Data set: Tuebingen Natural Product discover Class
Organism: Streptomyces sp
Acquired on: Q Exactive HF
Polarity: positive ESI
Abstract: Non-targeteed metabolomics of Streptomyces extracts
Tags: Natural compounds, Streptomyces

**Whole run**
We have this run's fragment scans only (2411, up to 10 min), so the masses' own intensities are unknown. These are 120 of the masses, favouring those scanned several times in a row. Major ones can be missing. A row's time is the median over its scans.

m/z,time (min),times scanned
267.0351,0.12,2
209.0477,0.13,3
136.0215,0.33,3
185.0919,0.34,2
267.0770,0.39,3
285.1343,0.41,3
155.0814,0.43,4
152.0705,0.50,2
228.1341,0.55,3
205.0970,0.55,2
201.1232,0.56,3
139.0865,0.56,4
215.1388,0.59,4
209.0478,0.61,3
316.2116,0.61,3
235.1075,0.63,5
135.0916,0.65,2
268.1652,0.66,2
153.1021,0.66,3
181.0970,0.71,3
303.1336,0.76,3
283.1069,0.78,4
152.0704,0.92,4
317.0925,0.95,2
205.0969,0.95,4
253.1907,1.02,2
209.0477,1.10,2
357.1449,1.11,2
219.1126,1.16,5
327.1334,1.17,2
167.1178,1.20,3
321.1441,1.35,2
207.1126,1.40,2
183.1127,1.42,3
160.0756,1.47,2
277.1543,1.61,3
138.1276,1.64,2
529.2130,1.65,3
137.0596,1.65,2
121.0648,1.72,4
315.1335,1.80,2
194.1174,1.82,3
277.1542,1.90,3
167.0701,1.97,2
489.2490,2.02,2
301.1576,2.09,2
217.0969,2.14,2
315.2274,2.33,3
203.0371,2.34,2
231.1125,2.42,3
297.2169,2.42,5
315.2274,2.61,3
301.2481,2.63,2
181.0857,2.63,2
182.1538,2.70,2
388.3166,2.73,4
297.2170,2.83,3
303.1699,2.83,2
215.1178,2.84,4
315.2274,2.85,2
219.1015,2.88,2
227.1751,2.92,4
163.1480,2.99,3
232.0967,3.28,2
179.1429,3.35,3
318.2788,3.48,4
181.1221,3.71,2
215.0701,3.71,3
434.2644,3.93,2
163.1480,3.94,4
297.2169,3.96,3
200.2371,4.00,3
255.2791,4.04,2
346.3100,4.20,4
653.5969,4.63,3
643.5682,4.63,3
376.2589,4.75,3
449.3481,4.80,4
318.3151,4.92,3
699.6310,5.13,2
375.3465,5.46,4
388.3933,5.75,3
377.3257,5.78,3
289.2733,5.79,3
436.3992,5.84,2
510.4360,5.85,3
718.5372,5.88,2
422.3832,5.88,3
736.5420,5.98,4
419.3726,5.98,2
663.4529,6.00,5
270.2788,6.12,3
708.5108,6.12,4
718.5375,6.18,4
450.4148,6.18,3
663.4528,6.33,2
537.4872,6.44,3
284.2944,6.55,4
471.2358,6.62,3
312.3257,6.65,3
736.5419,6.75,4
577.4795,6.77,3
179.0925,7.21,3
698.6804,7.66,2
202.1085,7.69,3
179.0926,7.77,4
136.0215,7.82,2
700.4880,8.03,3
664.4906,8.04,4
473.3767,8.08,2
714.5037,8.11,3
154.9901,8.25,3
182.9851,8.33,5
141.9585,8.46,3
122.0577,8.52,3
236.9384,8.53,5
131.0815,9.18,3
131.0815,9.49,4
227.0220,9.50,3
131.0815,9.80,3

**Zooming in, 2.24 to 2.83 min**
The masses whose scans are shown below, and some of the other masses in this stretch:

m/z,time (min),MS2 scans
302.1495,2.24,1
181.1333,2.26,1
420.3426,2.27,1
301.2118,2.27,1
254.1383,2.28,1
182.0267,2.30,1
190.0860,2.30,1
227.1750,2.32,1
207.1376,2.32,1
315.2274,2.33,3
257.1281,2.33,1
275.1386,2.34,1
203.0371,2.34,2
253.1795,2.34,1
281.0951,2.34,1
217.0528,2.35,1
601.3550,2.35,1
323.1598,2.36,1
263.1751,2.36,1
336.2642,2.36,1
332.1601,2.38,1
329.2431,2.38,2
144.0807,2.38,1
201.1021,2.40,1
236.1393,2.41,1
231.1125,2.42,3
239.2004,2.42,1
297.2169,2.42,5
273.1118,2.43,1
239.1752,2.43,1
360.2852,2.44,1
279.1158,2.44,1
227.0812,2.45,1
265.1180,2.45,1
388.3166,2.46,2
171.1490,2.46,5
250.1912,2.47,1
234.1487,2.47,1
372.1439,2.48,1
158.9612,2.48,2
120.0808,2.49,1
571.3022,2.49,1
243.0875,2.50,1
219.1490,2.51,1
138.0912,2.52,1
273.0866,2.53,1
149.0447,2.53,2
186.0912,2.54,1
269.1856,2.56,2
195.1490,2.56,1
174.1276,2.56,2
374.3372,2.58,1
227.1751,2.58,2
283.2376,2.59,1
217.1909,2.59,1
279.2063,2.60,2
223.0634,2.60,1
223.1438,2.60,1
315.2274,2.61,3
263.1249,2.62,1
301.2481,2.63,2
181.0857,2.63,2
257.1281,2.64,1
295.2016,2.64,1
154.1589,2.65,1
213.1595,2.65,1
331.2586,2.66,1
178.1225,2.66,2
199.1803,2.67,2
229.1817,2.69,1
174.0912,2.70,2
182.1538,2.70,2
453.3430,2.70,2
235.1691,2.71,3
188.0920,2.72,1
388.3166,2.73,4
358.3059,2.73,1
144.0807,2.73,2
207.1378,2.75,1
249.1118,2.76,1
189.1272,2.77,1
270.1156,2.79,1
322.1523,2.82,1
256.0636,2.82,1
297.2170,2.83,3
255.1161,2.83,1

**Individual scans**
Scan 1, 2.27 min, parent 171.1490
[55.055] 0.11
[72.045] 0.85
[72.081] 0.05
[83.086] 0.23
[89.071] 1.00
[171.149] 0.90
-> Ion C9H19N2O+, likely [M+H]+ of C9H18N2O; structure open. Estimated probability 0.94.
Structure candidates for C9H18N2O [M+H]+, most likely first: 3-Cyclohexyl-1,1-dimethylurea, CN(C)C(=O)NC1CCCCC1: 0.38; something else: 0.62
Peak formulas, by exact mass: 55.055: C4H7+; 72.045: C3H6NO+ (C6H13N lost); 72.081: C4H10N+ (C5H9NO lost); 83.086: C6H11+ (C3H8N2O lost); 89.071: C3H9N2O+ (C6H10 lost); 171.149: C9H19N2O+ (precursor)

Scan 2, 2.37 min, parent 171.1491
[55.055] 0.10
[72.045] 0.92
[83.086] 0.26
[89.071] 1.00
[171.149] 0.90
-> Ion C9H19N2O+, likely [M+H]+ of C9H18N2O; structure open. Estimated probability 0.90.
Structure candidates for C9H18N2O [M+H]+, most likely first: 3-Cyclohexyl-1,1-dimethylurea, CN(C)C(=O)NC1CCCCC1: 0.28; something else: 0.72
Peak formulas, by exact mass: 55.055: C4H7+; 72.045: C3H6NO+ (C6H13N lost); 83.086: C6H11+ (C3H8N2O lost); 89.071: C3H9N2O+ (C6H10 lost); 171.149: C9H19N2O+ (precursor)

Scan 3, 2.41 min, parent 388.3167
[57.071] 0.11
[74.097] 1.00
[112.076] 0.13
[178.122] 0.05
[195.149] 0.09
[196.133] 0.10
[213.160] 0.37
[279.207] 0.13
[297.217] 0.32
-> Small ions: 112.076 C6H10NO+, 74.097 C4H12N+. Candidate ion formulas, none certain: C20H42N3O4+, score 0.26. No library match.

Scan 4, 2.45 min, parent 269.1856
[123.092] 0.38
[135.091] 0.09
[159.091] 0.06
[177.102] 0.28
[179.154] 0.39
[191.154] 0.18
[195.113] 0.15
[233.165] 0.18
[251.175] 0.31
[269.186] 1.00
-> Ion C14H25N2O3+, likely [M+H]+ of C14H24N2O3; structure open. Estimated probability 0.83.
Peak formulas, by exact mass: 123.092: C7H11N2+; 135.091: C8H11N2+; 179.154: C11H19N2+ (C3H6O3 lost); 191.154: C12H19N2+ (C2H6O3 lost); 195.113: C10H15N2O2+ (C4H10O lost); 233.165: C14H21N2O+ (2 H2O lost); 251.175: C14H23N2O2+ (H2O lost); 269.186: C14H25N2O3+ (precursor)

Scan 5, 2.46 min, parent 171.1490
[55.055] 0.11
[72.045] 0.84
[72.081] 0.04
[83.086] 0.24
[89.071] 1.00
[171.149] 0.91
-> Ion C9H19N2O+, likely [M+H]+ of C9H18N2O; structure open. Estimated probability 0.94.
Structure candidates for C9H18N2O [M+H]+, most likely first: 3-Cyclohexyl-1,1-dimethylurea, CN(C)C(=O)NC1CCCCC1: 0.38; something else: 0.62
Peak formulas, by exact mass: 55.055: C4H7+; 72.045: C3H6NO+ (C6H13N lost); 72.081: C4H10N+ (C5H9NO lost); 83.086: C6H11+ (C3H8N2O lost); 89.071: C3H9N2O+ (C6H10 lost); 171.149: C9H19N2O+ (precursor)

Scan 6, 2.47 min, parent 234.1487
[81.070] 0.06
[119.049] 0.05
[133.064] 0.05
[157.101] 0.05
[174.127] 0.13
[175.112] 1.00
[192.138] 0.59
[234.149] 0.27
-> Ion formula C14H20NO2+; adduct and structure open. Estimated probability 1.00.
Peak formulas, by exact mass: 81.070: C6H9+; 119.049: C8H7O+; 133.064: C9H9O+; 157.101: C12H13+ (C2H7NO2 lost); 174.127: C12H16N+ (C2H4O2 lost); 175.112: C12H15O+ (C2H5NO lost); 192.138: C12H18NO+ (C2H2O lost); 234.149: C14H20NO2+ (precursor)

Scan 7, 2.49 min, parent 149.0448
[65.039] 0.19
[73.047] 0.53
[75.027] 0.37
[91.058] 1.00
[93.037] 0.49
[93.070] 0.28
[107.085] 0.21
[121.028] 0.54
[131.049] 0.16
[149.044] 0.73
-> No formula scored well. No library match.

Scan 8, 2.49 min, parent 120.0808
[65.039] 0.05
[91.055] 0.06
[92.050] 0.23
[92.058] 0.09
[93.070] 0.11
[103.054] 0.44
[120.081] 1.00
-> Ion formula C8H10N+; adduct and structure open. Estimated probability 1.00. Likely class: Organonitrogen compounds.
Peak formulas, by exact mass: 65.039: C5H5+ (C3H5N lost); 91.055: C7H7+ (CH3N lost); 92.050: C6H6N+ (C2H4 lost); 93.070: C7H9+ (HCN lost); 103.054: C8H7+ (NH3 lost); 120.081: C8H10N+ (precursor)

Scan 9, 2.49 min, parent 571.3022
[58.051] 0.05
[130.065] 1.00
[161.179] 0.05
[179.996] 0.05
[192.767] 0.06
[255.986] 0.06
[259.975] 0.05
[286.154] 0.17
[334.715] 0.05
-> Small ions: 130.065 C9H8N+. Possible markers: 130.065 (indole methylene). Candidate ion formulas, none certain: C26H48N2NaO8S+, score 0.30. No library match.

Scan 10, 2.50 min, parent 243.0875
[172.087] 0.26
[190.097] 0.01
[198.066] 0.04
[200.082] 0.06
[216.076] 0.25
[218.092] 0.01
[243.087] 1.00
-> C12H10N4O2, seen as [M+H]+. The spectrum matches lumichrome, Cc1cc2nc3[nH]c(=O)[nH]c(=O)c3nc2cc1C (MSI level 2).
Peak formulas, by exact mass: 172.087: C10H10N3+ (C2HNO2 lost); 198.066: C11H8N3O+ (CH3NO lost); 200.082: C11H10N3O+ (HNCO lost); 216.076: C11H10N3O2+ (HCN lost); 243.087: C12H11N4O2+ (precursor)

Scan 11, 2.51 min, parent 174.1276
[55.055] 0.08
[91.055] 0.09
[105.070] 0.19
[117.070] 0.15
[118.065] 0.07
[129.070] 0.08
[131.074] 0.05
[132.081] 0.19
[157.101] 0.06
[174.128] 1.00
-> Ion formula C12H16N+; adduct and structure open. Estimated probability 1.00.
Peak formulas, by exact mass: 55.055: C4H7+; 91.055: C7H7+ (C5H9N lost); 105.070: C8H9+ (C4H7N lost); 117.070: C9H9+ (C3H7N lost); 118.065: C8H8N+ (C4H8 lost); 129.070: C10H9+ (C2H7N lost); 131.074: C9H9N+•; 132.081: C9H10N+ (C3H6 lost); 157.101: C12H13+ (NH3 lost); 174.128: C12H16N+ (precursor)

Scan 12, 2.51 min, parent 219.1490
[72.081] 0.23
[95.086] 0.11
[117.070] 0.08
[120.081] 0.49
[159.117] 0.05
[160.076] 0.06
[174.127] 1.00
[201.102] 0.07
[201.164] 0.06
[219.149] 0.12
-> Ion formula C13H19N2O+; adduct and structure open. Estimated probability 1.00. Likely class: Carboxylic acids and derivatives.
Structure candidates, most likely first: 3-benzyl-6,6-dimethylpiperazin-2-one, CC1(C)CNC(Cc2ccccc2)C(=O)N1 as [M+H]+: 0.14; 2-[(2-hydroxy-2-phenylethyl)amino]-3-methylbutanamide, CC(C)C(NCC(O)c1ccccc1)C(N)=O as [M+H-H2O]+: 0.04; something else: 0.82
Peak formulas, by exact mass: 72.081: C4H10N+; 95.086: C7H11+; 117.070: C9H9+; 120.081: C8H10N+ (C5H9NO lost); 159.117: C12H15+ (CH4N2O lost); 160.076: C10H10NO+ (C3H9N lost); 174.127: C12H16N+ (CH3NO lost); 219.149: C13H19N2O+ (precursor)

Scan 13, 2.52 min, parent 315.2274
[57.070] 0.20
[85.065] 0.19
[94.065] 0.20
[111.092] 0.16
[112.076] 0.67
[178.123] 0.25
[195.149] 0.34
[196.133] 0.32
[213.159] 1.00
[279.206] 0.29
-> Ion C16H31N2O4+, likely [M+H]+ of C16H30N2O4; structure open. Estimated probability 0.98.
Structure candidates for C16H30N2O4 [M+H]+, most likely first: CC(C)CC(=O)NCC1CCC(NC(=O)CC(C)C)C(O)O1: 0.15; something else: 0.85
Peak formulas, by exact mass: 57.070: C4H9+; 85.065: C5H9O+; 94.065: C6H8N+; 111.092: C6H11N2+; 112.076: C6H10NO+; 195.149: C11H19N2O+; 196.133: C11H18NO2+; 213.159: C11H21N2O2+; 279.206: C16H27N2O2+ (2 H2O lost)

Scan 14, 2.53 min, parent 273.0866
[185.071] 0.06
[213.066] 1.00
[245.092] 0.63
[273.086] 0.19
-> Ion C14H13N2O4+, likely [M+H]+ of C14H12N2O4; structure open. Estimated probability 0.78.
Structure candidates for C14H12N2O4 [M+H]+, most likely first: COC(=O)C1Cc2c[nH]c3cccc(c23)C(=O)C(=O)N1: 0.12; something else: 0.88
Peak formulas, by exact mass: 185.071: C11H9N2O+ (C3H4O3 lost); 213.066: C12H9N2O2+ (C2H4O2 lost); 245.092: C13H13N2O3+ (CO lost); 273.086: C14H13N2O4+ (precursor)

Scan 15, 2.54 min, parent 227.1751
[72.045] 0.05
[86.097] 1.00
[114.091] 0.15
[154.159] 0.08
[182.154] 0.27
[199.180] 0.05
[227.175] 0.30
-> Ion formula C12H23N2O2+; adduct and structure open. Estimated probability 1.00.
Peak formulas, by exact mass: 72.045: C3H6NO+; 86.097: C5H12N+; 114.091: C6H12NO+; 154.159: C10H20N+ (C2H3NO2 lost); 182.154: C11H20NO+ (CH3NO lost); 199.180: C11H23N2O+ (CO lost); 227.175: C12H23N2O2+ (precursor)

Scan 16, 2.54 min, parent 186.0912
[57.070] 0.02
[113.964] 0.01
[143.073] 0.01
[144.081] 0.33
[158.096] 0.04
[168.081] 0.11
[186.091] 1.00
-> Ion C12H12NO+, likely [M+H]+ of C12H11NO; structure open. Estimated probability 0.89. Likely class: Indoles and derivatives.
Peak formulas, by exact mass: 144.081: C10H10N+ (C2H2O lost); 158.096: C11H12N+ (CO lost); 168.081: C12H10N+ (H2O lost); 186.091: C12H12NO+ (precursor)

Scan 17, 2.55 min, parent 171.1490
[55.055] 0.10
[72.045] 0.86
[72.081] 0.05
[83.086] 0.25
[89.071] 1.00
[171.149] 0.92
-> Ion C9H19N2O+, likely [M+H]+ of C9H18N2O; structure open. Estimated probability 0.94.
Structure candidates for C9H18N2O [M+H]+, most likely first: 3-Cyclohexyl-1,1-dimethylurea, CN(C)C(=O)NC1CCCCC1: 0.38; something else: 0.62
Peak formulas, by exact mass: 55.055: C4H7+; 72.045: C3H6NO+ (C6H13N lost); 72.081: C4H10N+ (C5H9NO lost); 83.086: C6H11+ (C3H8N2O lost); 89.071: C3H9N2O+ (C6H10 lost); 171.149: C9H19N2O+ (precursor)

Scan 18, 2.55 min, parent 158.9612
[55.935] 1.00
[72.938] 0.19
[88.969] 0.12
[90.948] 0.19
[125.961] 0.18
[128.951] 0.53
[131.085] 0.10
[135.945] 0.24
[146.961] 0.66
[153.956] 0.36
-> Likely inorganic or metal-containing ion. Estimated probability 0.80.

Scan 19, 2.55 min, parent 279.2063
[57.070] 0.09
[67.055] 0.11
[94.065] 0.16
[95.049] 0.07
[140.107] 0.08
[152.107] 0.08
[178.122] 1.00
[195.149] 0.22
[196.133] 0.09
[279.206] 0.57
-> Comes out with scan 13, and together they fit one molecule, C16H30N2O4, as [M+H]+ there and [M+H-2H2O]+ here. That would make the ion C16H27N2O2+.
Peak formulas, by exact mass: 57.070: C4H9+; 67.055: C5H7+; 94.065: C6H8N+; 95.049: C6H7O+; 140.107: C8H14NO+; 152.107: C9H14NO+; 178.122: C11H16NO+; 195.149: C11H19N2O+ (C5H8O lost); 196.133: C11H18NO2+ (C5H9N lost); 279.206: C16H27N2O2+ (precursor)

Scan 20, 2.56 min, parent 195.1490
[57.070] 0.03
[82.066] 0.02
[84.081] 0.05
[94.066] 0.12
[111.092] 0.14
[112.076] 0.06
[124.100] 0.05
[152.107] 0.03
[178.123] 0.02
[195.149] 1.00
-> Ion formula C11H19N2O+; adduct and structure open. Estimated probability 0.99.
Peak formulas, by exact mass: 57.070: C4H9+; 82.066: C5H8N+; 84.081: C5H10N+; 94.066: C6H8N+; 111.092: C6H11N2+ (C5H8O lost); 112.076: C6H10NO+ (C5H9N lost); 152.107: C9H14NO+ (C2H5N lost); 178.123: C11H16NO+ (NH3 lost); 195.149: C11H19N2O+ (precursor)

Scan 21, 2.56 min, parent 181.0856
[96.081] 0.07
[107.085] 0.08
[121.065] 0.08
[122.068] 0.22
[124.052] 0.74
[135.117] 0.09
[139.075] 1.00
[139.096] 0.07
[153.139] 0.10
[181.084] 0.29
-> Ion C10H13O3+, likely [M+H]+ of C10H12O3; structure open. Estimated probability 0.91.
Structure candidates for C10H12O3 [M+H]+, most likely first: COc1ccc(C(C)=O)cc1OC: 0.28; 3',5'-Dimethoxyacetophenone, COc1cc(OC)cc(C(C)=O)c1: 0.15; something else: 0.57
Peak formulas, by exact mass: 107.085: C8H11+ (C2H2O3 lost); 121.065: C8H9O+ (C2H4O2 lost); 124.052: C7H8O2+•; 139.075: C8H11O2+ (C2H2O lost); 181.084: C10H13O3+ (precursor)

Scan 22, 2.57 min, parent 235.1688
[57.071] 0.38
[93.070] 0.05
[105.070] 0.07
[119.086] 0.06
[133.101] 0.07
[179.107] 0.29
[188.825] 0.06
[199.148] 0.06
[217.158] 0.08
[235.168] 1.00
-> Ion C15H23O2+, likely [M+H]+ of C15H22O2; structure open. Estimated probability 0.89.
Structure candidates for C15H22O2 [M+H]+, most likely first: 3,5-Ditert-butyl-4-hydroxybenzaldehyde, CC(C)(C)c1cc(C=O)cc(C(C)(C)C)c1O: 0.13; 3,5-Di-tert-butylsalicylaldehyde, CC(C)(C)c1cc(C=O)c(O)c(C(C)(C)C)c1: 0.04; 3-[(4-tert-butylcyclohexen-1-yl)methylidene]oxolan-2-one, CC(C)(C)C1CC=C(C=C2CCOC2=O)CC1: 0.03; something else: 0.80
Peak formulas, by exact mass: 57.071: C4H9+; 93.070: C7H9+; 105.070: C8H9+; 119.086: C9H11+; 133.101: C10H13+; 179.107: C11H15O2+ (C4H8 lost); 199.148: C15H19+ (2 H2O lost); 217.158: C15H21O+ (H2O lost); 235.168: C15H23O2+ (precursor)

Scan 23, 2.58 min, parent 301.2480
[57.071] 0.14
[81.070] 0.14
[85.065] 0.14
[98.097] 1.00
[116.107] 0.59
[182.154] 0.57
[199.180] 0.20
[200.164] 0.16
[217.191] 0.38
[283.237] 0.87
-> Ion formula C16H33N2O3+; adduct and structure open. Estimated probability 1.00.
Peak formulas, by exact mass: 57.071: C4H9+; 81.070: C6H9+; 85.065: C5H9O+; 98.097: C6H12N+; 116.107: C6H14NO+; 182.154: C11H20NO+; 199.180: C11H23N2O+; 200.164: C11H22NO2+; 217.191: C11H25N2O2+ (C5H8O lost); 283.237: C16H31N2O2+ (H2O lost)

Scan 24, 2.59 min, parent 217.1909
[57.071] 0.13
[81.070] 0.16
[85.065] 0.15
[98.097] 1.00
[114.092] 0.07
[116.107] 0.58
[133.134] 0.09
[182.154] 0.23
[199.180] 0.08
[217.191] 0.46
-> Ion formula C11H25N2O2+; adduct and structure open. Estimated probability 1.00.
Peak formulas, by exact mass: 57.071: C4H9+; 81.070: C6H9+; 85.065: C5H9O+; 98.097: C6H12N+; 114.092: C6H12NO+; 116.107: C6H14NO+; 133.134: C6H17N2O+ (C5H8O lost); 182.154: C11H20NO+ (H2O + NH3 lost); 199.180: C11H23N2O+ (H2O lost); 217.191: C11H25N2O2+ (precursor)

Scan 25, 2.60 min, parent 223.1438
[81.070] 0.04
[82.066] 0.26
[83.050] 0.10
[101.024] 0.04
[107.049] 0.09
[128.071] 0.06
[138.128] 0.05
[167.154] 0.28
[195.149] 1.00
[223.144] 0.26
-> Ion formula C12H19N2O2+; adduct and structure open. Estimated probability 1.00.
Peak formulas, by exact mass: 81.070: C6H9+; 82.066: C5H8N+; 83.050: C5H7O+; 107.049: C7H7O+; 128.071: C6H10NO2+ (C6H9N lost); 138.128: C9H16N+ (C3H3NO2 lost); 167.154: C10H19N2+ (C2O2 lost); 195.149: C11H19N2O+ (CO lost); 223.144: C12H19N2O2+ (precursor)

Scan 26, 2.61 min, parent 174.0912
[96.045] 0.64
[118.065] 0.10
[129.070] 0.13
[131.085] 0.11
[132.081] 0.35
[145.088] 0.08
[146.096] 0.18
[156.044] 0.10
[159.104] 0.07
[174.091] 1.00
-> Ion formula C11H12NO+; adduct and structure open. Estimated probability 0.97.
Peak formulas, by exact mass: 96.045: C5H6NO+ (C6H6 lost); 118.065: C8H8N+ (C3H4O lost); 129.070: C10H9+ (CH3NO lost); 131.085: C10H11+ (HNCO lost); 132.081: C9H10N+ (C2H2O lost); 145.088: C10H11N+•; 146.096: C10H12N+ (CO lost); 174.091: C11H12NO+ (precursor)

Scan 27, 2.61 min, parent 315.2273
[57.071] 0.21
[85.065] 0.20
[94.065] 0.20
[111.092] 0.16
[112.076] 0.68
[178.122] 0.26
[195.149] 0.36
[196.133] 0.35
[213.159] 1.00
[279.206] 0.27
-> Ion C16H31N2O4+, likely [M+H]+ of C16H30N2O4; structure open. Estimated probability 0.98.
Structure candidates for C16H30N2O4 [M+H]+, most likely first: CC(C)CC(=O)NCC1CCC(NC(=O)CC(C)C)C(O)O1: 0.15; something else: 0.85
Peak formulas, by exact mass: 57.071: C4H9+; 85.065: C5H9O+; 94.065: C6H8N+; 111.092: C6H11N2+; 112.076: C6H10NO+; 195.149: C11H19N2O+; 196.133: C11H18NO2+; 213.159: C11H21N2O2+; 279.206: C16H27N2O2+ (2 H2O lost)

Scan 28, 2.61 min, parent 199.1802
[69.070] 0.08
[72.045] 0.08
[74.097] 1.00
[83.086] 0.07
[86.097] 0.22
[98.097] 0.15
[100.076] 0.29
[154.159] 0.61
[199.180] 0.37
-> Ion formula C11H23N2O+; adduct and structure open. Possibly formed in the source. Estimated probability 0.98.
Peak formulas, by exact mass: 69.070: C5H9+; 72.045: C3H6NO+; 74.097: C4H12N+; 83.086: C6H11+; 86.097: C5H12N+; 98.097: C6H12N+; 100.076: C5H10NO+ (C6H13N lost); 154.159: C10H20N+ (CH3NO lost); 199.180: C11H23N2O+ (precursor)

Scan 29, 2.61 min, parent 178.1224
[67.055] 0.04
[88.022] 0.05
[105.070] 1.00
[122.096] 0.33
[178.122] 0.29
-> Ion formula C11H16NO+; adduct and structure open. Estimated probability 1.00. Likely class: Benzene and substituted derivatives.
Peak formulas, by exact mass: 67.055: C5H7+; 105.070: C8H9+ (C3H7NO lost); 122.096: C8H12N+ (C3H4O lost); 178.122: C11H16NO+ (precursor)

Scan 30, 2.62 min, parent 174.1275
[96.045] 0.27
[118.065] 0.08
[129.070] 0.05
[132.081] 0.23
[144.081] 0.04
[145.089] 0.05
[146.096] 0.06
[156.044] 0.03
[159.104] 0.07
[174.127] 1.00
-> Ion C12H16N+, likely [M+H]+ of C12H15N; structure open. Estimated probability 0.92.
Structure candidates for C12H15N [M+H]+, most likely first: 2,2,4-Trimethyl-1,2-dihydroquinoline, CC1=CC(C)(C)Nc2ccccc21: 0.13; something else: 0.87
Peak formulas, by exact mass: 118.065: C8H8N+ (C4H8 lost); 129.070: C10H9+ (C2H7N lost); 132.081: C9H10N+ (C3H6 lost); 144.081: C10H10N+ (C2H6 lost); 145.089: C10H11N+•; 146.096: C10H12N+ (C2H4 lost); 159.104: C11H13N+•; 174.127: C12H16N+ (precursor)

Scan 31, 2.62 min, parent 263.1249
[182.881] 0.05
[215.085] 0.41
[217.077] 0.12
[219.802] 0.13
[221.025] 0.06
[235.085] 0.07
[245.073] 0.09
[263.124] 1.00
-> Ion formula probably C13H20NaO4+. This ion alone may not settle the call.

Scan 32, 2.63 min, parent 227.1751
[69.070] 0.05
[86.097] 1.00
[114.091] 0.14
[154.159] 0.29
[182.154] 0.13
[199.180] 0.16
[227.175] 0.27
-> Ion formula C12H23N2O2+; adduct and structure open. Estimated probability 1.00. Likely class: Carboxylic acids and derivatives.
Peak formulas, by exact mass: 69.070: C5H9+; 86.097: C5H12N+; 114.091: C6H12NO+; 154.159: C10H20N+ (C2H3NO2 lost); 182.154: C11H20NO+ (CH3NO lost); 199.180: C11H23N2O+ (CO lost); 227.175: C12H23N2O2+ (precursor)

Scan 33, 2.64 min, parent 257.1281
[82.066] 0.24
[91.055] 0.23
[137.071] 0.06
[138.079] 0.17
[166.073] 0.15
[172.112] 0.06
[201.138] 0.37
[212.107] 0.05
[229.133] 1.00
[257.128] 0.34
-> Ion formula C15H17N2O2+; adduct and structure open. Estimated probability 0.99. Likely class: Carboxylic acids and derivatives.
Peak formulas, by exact mass: 82.066: C5H8N+; 91.055: C7H7+; 137.071: C7H9N2O+; 138.079: C7H10N2O+•; 166.073: C8H10N2O2+•; 172.112: C12H14N+ (C3H3NO2 lost); 201.138: C13H17N2+ (C2O2 lost); 212.107: C14H14NO+ (CH3NO lost); 229.133: C14H17N2O+ (CO lost); 257.128: C15H17N2O2+ (precursor)

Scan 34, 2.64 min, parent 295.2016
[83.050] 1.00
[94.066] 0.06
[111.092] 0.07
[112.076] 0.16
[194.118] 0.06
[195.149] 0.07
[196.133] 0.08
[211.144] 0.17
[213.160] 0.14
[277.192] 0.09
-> Ion C16H27N2O3+, likely [M+H]+ of C16H26N2O3; structure open. Estimated probability 0.80.
Peak formulas, by exact mass: 83.050: C5H7O+; 94.066: C6H8N+; 111.092: C6H11N2+; 112.076: C6H10NO+; 194.118: C11H16NO2+; 195.149: C11H19N2O+; 196.133: C11H18NO2+ (C5H9NO lost); 211.144: C11H19N2O2+ (C5H8O lost); 213.160: C11H21N2O2+ (C5H6O lost); 277.192: C16H25N2O2+ (H2O lost)

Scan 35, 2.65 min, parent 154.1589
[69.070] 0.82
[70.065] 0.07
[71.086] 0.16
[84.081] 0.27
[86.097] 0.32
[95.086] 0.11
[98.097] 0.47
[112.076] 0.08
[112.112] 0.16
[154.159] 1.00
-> Ion formula C10H20N+; adduct and structure open. Estimated probability 1.00.
Peak formulas, by exact mass: 69.070: C5H9+ (C5H11N lost); 70.065: C4H8N+ (C6H12 lost); 71.086: C5H11+ (C5H9N lost); 84.081: C5H10N+ (C5H10 lost); 86.097: C5H12N+ (C5H8 lost); 95.086: C7H11+ (C3H9N lost); 98.097: C6H12N+ (C4H8 lost); 112.112: C7H14N+ (C3H6 lost); 154.159: C10H20N+ (precursor)

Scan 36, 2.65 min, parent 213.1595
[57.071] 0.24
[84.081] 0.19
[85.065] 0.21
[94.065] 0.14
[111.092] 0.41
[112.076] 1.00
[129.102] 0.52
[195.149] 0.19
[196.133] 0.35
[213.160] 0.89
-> Ion formula C11H21N2O2+; adduct and structure open. Estimated probability 0.99.
Peak formulas, by exact mass: 57.071: C4H9+; 84.081: C5H10N+; 85.065: C5H9O+; 94.065: C6H8N+; 111.092: C6H11N2+; 112.076: C6H10NO+; 129.102: C6H13N2O+ (C5H8O lost); 195.149: C11H19N2O+ (H2O lost); 196.133: C11H18NO2+ (NH3 lost); 213.160: C11H21N2O2+ (precursor)

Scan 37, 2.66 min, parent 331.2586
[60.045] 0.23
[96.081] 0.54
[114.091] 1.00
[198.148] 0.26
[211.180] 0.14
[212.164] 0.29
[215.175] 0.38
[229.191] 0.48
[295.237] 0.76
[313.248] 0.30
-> Ion C17H35N2O4+, likely [M+H]+ of C17H34N2O4; structure open. Estimated probability 0.96.
Peak formulas, by exact mass: 60.045: C2H6NO+; 96.081: C6H10N+; 114.091: C6H12NO+; 198.148: C11H20NO2+; 211.180: C12H23N2O+; 212.164: C12H22NO2+; 215.175: C11H23N2O2+; 229.191: C12H25N2O2+; 295.237: C17H31N2O2+ (2 H2O lost); 313.248: C17H33N2O3+ (H2O lost)

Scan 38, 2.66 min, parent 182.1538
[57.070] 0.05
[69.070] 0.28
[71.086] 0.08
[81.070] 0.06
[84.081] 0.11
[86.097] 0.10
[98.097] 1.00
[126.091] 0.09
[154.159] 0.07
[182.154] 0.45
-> Ion formula C11H20NO+; adduct and structure open. Possibly formed in the source. Estimated probability 0.97.
Peak formulas, by exact mass: 57.070: C4H9+; 69.070: C5H9+; 71.086: C5H11+; 81.070: C6H9+; 84.081: C5H10N+ (C6H10O lost); 86.097: C5H12N+ (C6H8O lost); 98.097: C6H12N+ (C5H8O lost); 126.091: C7H12NO+ (C4H8 lost); 154.159: C10H20N+ (CO lost); 182.154: C11H20NO+ (precursor)

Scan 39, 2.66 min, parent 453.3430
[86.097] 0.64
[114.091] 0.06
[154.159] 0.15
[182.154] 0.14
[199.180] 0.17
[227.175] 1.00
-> Ion formula C24H45N4O4+; adduct and structure open. Estimated probability 0.99.
Peak formulas, by exact mass: 86.097: C5H12N+; 114.091: C6H12NO+; 154.159: C10H20N+; 182.154: C11H20NO+; 199.180: C11H23N2O+; 227.175: C12H23N2O2+

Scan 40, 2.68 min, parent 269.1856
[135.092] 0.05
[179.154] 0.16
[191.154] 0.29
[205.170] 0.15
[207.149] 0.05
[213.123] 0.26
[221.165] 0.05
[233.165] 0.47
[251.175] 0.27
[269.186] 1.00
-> Ion C14H25N2O3+, likely [M+H]+ of C14H24N2O3; structure open. Estimated probability 0.88.
Peak formulas, by exact mass: 135.092: C8H11N2+; 179.154: C11H19N2+ (C3H6O3 lost); 191.154: C12H19N2+ (C2H6O3 lost); 205.170: C13H21N2+ (CH2O2 + H2O lost); 207.149: C12H19N2O+ (C2H6O2 lost); 213.123: C10H17N2O3+ (C4H8 lost); 221.165: C13H21N2O+ (CH4O2 lost); 233.165: C14H21N2O+ (2 H2O lost); 251.175: C14H23N2O2+ (H2O lost); 269.186: C14H25N2O3+ (precursor)

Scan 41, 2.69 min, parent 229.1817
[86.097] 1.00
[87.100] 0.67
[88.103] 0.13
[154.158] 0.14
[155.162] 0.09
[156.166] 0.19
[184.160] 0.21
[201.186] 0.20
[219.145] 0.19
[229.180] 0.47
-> Ion formula C12H23N2O2+; adduct and structure open. The selected precursor is its M+2 isotope peak.

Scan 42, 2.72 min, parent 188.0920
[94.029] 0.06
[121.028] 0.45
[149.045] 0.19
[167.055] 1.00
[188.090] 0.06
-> Likely siloxane background ion. Estimated probability 0.95.

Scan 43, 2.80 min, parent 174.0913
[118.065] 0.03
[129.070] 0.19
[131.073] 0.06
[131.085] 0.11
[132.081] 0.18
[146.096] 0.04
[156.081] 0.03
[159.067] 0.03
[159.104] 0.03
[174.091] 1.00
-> Ion C11H12NO+, likely [M+H]+ of C11H11NO; structure open. Estimated probability 0.71.
Peak formulas, by exact mass: 118.065: C8H8N+ (C3H4O lost); 129.070: C10H9+ (CH3NO lost); 131.085: C10H11+ (HNCO lost); 132.081: C9H10N+ (C2H2O lost); 146.096: C10H12N+ (CO lost); 156.081: C11H10N+ (H2O lost); 159.067: C10H9NO+•; 174.091: C11H12NO+ (precursor)

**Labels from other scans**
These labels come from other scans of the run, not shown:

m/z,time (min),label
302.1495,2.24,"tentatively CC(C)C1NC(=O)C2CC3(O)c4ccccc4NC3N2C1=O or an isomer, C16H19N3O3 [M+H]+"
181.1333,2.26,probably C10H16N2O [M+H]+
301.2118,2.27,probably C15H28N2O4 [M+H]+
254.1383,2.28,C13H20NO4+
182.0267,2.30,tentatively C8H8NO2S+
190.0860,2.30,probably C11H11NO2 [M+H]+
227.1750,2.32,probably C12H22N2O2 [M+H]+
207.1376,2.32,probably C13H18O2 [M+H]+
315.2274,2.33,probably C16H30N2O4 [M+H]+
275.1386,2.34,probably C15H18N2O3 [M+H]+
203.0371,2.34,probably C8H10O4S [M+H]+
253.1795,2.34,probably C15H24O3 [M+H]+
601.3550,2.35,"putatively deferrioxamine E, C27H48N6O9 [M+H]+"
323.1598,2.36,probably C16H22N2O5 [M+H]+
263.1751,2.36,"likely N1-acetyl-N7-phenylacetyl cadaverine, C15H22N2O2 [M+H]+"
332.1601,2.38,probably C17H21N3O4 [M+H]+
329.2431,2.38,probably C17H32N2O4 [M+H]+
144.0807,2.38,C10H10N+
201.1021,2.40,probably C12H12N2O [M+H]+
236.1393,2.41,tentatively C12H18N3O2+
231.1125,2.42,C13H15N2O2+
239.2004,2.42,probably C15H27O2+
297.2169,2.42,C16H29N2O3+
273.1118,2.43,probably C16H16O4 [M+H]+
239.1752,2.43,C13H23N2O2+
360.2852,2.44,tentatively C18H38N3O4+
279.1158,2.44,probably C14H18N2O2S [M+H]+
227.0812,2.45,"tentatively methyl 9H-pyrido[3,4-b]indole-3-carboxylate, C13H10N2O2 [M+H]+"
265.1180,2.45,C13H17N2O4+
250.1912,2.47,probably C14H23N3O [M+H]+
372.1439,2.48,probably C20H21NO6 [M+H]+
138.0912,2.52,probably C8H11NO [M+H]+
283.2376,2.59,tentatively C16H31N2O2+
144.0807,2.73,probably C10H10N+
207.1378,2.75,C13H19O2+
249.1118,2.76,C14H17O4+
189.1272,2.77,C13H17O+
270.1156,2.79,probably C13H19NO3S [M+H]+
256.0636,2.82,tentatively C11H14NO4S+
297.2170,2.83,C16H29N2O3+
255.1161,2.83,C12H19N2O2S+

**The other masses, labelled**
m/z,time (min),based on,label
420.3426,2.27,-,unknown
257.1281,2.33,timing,probably [M+H-H2O]+ of the molecule that gives 275.1386 (C15H18N2O3)
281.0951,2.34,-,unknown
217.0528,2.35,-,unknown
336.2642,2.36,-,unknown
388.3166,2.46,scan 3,unknown
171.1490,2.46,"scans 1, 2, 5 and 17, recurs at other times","probably C9H18N2O [M+H]+ (perhaps background, or a peak's tail)"
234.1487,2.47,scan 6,C14H20NO2+
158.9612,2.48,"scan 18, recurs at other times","probably an inorganic or metal-containing ion (perhaps background, or a peak's tail)"
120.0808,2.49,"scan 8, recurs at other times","C8H10N+ (perhaps background, or a peak's tail)"
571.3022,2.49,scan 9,unknown
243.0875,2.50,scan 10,"putatively lumichrome, C12H10N4O2 [M+H]+"
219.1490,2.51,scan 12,C13H19N2O+
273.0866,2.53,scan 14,probably C14H12N2O4 [M+H]+
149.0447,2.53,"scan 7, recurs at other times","unknown (perhaps background, or a peak's tail)"
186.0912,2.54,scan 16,probably C12H11NO [M+H]+
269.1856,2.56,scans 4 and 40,probably C14H24N2O3 [M+H]+
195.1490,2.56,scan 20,C11H19N2O+
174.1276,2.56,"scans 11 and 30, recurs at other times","probably C12H15N [M+H]+ (perhaps background, or a peak's tail)"
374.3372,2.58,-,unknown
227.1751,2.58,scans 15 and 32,C12H23N2O2+
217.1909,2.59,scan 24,C11H25N2O2+
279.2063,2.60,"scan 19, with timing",probably [M+H-2H2O]+ of the molecule that gives 315.2274 (C16H30N2O4)
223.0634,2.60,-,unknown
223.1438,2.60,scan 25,C12H19N2O2+
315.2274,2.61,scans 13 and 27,probably C16H30N2O4 [M+H]+
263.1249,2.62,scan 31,tentatively C13H20NaO4+
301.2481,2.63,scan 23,C16H33N2O3+
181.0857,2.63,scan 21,probably C10H12O3 [M+H]+
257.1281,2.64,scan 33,C15H17N2O2+
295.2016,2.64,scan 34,probably C16H26N2O3 [M+H]+
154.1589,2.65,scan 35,C10H20N+
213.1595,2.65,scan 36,C11H21N2O2+
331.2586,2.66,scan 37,probably C17H34N2O4 [M+H]+
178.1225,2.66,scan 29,C11H16NO+
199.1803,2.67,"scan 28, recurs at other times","C11H23N2O+ (perhaps background, or a peak's tail)"
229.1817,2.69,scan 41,perhaps an isotope peak of C12H23N2O2+
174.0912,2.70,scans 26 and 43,probably C11H11NO [M+H]+
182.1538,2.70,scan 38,C11H20NO+
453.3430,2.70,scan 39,C24H45N4O4+
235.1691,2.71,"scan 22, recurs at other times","probably C15H22O2 [M+H]+ (perhaps background, or a peak's tail)"
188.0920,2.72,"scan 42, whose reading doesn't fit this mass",unknown
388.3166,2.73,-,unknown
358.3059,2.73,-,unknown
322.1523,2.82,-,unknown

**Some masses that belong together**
- At 2.34 min, 2 masses probably come from one molecule, C15H18N2O3: 275.1386 [M+H]+ and 257.1281 [M+H-H2O]+.
- At 2.61 min, 2 masses probably come from one molecule, C16H30N2O4: 315.2274 [M+H]+ and 279.2063 [M+H-2H2O]+.